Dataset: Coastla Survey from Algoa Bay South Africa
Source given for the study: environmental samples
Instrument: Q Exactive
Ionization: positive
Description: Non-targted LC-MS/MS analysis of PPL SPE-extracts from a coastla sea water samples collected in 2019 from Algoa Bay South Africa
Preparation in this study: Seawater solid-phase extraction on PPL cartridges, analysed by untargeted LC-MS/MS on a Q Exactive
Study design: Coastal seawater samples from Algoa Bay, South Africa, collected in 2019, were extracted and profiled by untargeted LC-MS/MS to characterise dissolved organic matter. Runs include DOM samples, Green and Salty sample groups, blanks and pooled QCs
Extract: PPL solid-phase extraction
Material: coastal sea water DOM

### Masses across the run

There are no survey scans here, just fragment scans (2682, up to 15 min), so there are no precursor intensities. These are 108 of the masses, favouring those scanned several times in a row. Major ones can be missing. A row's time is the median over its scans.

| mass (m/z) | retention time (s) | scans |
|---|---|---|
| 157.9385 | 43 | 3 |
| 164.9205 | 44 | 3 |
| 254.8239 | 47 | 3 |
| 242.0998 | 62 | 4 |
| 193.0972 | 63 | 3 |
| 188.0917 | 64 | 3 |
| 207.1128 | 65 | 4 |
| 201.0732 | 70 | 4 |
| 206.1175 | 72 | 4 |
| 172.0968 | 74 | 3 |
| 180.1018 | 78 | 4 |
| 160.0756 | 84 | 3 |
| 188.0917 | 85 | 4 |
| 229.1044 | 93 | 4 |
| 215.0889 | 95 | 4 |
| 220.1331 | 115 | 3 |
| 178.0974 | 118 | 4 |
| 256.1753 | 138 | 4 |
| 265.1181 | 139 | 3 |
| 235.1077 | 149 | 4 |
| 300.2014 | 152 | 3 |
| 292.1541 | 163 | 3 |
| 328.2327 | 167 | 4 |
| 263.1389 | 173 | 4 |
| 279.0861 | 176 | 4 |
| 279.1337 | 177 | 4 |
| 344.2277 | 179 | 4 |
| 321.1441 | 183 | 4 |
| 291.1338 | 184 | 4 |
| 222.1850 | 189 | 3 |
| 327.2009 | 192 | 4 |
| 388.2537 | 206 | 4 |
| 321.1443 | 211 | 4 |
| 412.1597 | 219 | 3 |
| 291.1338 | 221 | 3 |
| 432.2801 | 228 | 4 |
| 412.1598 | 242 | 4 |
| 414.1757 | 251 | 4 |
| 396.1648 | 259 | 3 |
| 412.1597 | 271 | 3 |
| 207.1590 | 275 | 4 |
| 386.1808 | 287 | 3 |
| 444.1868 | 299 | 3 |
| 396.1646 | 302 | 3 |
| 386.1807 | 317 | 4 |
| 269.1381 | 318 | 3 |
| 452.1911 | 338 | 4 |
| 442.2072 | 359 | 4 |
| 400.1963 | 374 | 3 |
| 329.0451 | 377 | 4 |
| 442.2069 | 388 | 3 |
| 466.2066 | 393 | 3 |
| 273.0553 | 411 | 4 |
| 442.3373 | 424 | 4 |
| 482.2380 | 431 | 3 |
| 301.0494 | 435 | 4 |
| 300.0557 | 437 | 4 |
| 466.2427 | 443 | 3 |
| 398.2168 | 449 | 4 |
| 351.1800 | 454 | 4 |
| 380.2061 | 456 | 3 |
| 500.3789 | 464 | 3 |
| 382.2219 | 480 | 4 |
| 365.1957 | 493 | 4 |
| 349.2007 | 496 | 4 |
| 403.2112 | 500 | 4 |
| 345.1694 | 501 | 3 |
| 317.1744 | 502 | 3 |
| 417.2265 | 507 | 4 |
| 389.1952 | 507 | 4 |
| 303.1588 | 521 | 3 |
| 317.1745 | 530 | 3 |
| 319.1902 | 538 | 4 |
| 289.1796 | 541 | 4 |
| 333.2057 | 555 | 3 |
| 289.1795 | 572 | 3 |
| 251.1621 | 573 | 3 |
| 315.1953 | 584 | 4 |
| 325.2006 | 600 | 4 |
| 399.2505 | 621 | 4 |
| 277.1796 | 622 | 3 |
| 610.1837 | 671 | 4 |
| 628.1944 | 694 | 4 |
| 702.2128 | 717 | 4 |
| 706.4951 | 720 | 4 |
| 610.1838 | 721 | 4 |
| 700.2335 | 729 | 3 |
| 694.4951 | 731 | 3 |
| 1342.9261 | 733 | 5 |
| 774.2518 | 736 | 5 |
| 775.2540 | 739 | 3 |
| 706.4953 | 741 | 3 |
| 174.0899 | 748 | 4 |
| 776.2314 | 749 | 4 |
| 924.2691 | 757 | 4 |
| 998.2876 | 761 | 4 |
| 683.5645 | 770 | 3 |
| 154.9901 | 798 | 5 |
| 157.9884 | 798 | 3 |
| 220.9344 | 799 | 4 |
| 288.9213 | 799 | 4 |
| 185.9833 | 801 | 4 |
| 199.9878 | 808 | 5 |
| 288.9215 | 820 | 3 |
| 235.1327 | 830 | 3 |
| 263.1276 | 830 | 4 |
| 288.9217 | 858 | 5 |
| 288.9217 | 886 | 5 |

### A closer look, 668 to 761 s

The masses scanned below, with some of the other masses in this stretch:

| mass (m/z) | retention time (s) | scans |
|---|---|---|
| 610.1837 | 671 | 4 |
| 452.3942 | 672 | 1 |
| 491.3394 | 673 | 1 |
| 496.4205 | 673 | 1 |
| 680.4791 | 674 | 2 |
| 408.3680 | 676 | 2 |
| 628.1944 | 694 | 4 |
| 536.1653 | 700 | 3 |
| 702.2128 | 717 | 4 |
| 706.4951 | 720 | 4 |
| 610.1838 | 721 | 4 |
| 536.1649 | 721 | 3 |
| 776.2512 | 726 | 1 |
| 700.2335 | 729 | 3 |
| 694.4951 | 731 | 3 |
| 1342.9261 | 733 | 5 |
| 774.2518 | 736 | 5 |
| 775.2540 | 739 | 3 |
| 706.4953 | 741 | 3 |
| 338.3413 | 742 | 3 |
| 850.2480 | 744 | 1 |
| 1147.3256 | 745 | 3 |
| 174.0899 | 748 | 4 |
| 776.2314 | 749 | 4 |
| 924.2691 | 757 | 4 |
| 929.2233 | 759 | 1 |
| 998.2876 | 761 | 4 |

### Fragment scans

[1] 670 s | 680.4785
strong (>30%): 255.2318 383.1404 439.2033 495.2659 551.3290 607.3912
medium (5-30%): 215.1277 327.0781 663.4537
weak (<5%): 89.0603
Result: [M+NH4]+ of C42H63O4P, probably Tris(2,4-di-tert-butylphenyl)phosphate, CC(C)(C)c1ccc(OP(=O)(Oc2ccc(C(C)(C)C)cc2C(C)(C)C)Oc2ccc(C(C)(C)C)cc2C(C)(C)C)c(C(C)(C)C)c1. Likely class: Organic phosphoric acids and derivatives.
Peak formulas, by exact mass:
  663.4537: C42H64O4P+
  607.3912: C38H56O4P+
  551.3290: C34H48O4P+
  495.2659: C30H40O4P+
  439.2033: C26H32O4P+
  383.1404: C22H24O4P+
  327.0781: C18H16O4P+
Chance of each structure for C42H63O4P [M+NH4]+:
  Tris(2,4-di-tert-butylphenyl)phosphate, CC(C)(C)c1ccc(OP(=O)(Oc2ccc(C(C)(C)C)cc2C(C)(C)C)Oc2ccc(C(C)(C)C)cc2C(C)(C)C)c(C(C)(C)C)c1: 0.80
  not listed: 0.20

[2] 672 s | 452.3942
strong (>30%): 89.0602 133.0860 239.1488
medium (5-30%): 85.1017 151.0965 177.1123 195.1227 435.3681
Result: Likely CCCCCCCCCCCCCCOCCOCCOCCOCCOCCO or a close isomer (C24H50O6, [M+NH4]+).
Peak formulas, by exact mass:
  435.3681: C24H51O6+
  239.1488: C10H23O6+
  195.1227: C8H19O5+
  151.0965: C6H15O4+
  85.1017: C6H13+

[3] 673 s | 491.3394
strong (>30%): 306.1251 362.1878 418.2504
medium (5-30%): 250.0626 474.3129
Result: Best ion formula, uncertain: C28H48N2O3P+. This ion alone may not settle the call.
Peak formulas, by exact mass:
  474.3129: C28H45NO3P+
  418.2504: C24H37NO3P+
  362.1878: C20H29NO3P+
  306.1251: C16H21NO3P+
  250.0626: C12H13NO3P+

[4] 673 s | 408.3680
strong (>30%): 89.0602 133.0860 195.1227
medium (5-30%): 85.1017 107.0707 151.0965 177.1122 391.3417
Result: Tentatively 2-[2-[2-(2-tetradecoxyethoxy)ethoxy]ethoxy]ethanol, CCCCCCCCCCCCCCOCCOCCOCCOCCO or a related isomer (C22H46O5, [M+NH4]+).
Peak formulas, by exact mass:
  391.3417: C22H47O5+
  195.1227: C8H19O5+
  151.0965: C6H15O4+
  107.0707: C4H11O3+
  85.1017: C6H13+

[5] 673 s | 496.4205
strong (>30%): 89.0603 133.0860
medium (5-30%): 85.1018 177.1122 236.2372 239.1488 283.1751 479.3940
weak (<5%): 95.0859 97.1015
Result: Ion C26H58NO7+, likely [M+NH4]+ of C26H54O7; structure open.
Peak formulas, by exact mass:
  479.3940: C26H55O7+
  283.1751: C12H27O7+
  239.1488: C10H23O6+
  236.2372: C16H30N+
  97.1015: C7H13+
  95.0859: C7H11+
  85.1018: C6H13+

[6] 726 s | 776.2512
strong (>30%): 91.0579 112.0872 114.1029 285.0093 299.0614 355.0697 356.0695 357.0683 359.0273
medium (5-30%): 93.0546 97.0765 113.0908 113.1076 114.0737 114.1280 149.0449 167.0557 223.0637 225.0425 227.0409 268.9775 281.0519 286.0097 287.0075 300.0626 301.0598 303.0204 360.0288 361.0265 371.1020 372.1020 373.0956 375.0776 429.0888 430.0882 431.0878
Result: Likely siloxane background ion.

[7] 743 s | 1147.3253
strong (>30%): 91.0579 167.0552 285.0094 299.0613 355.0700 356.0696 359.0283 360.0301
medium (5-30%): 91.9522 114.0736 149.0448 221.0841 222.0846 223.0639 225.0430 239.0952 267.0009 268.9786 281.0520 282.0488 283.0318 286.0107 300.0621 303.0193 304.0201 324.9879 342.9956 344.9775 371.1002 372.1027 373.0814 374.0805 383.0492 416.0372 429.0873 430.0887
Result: Likely siloxane background ion.

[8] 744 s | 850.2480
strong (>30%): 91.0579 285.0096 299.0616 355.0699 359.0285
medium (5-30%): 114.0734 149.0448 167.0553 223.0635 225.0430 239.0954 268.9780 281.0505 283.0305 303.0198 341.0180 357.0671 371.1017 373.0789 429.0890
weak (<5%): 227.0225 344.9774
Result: Likely siloxane background ion.

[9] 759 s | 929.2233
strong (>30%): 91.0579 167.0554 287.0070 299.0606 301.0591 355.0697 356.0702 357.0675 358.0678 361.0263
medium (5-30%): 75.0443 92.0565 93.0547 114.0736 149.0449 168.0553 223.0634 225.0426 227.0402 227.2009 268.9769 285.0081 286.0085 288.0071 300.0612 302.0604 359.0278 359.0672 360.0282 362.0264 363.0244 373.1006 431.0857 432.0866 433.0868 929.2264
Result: Fragments with one fitting formula: 168.0553 C10H6N3+, 149.0449 C5H9O5+, 93.0547 C3H9O3+, 75.0443 C3H7O2+.

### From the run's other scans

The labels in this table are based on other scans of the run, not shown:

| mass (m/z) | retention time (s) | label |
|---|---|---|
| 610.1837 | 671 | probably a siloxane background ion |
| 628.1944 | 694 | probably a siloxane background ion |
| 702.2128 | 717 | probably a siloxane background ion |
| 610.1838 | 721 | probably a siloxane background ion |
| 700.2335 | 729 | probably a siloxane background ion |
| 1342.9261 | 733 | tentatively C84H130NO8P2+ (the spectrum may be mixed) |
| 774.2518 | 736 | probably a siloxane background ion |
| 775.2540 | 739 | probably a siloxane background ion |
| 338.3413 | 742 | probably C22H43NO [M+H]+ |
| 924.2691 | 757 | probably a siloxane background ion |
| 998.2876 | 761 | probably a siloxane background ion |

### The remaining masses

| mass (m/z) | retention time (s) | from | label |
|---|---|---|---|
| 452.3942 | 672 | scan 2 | likely CCCCCCCCCCCCCCOCCOCCOCCOCCOCCO or an isomer, C24H50O6 [M+NH4]+, usually a lab contaminant |
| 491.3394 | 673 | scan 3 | tentatively C28H48N2O3P+ |
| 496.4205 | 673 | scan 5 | probably C26H54O7 [M+NH4]+, in a PEG-type series, so probably a contaminant |
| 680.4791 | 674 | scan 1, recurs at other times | likely Tris(2,4-di-tert-butylphenyl)phosphate, C42H63O4P [M+NH4]+, usually a lab contaminant (perhaps background, or a peak's tail) |
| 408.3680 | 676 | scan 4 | tentatively 2-[2-[2-(2-tetradecoxyethoxy)ethoxy]ethoxy]ethanol or an isomer, C22H46O5 [M+NH4]+, usually a lab contaminant |
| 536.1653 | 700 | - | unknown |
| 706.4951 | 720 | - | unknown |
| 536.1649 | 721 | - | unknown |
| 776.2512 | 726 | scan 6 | probably a siloxane background ion |
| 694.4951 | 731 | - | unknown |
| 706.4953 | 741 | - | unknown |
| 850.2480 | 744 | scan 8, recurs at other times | probably a siloxane background ion (perhaps background, or a peak's tail) |
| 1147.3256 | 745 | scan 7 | probably a siloxane background ion |
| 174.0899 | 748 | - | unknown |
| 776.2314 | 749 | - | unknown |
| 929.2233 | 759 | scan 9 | unknown |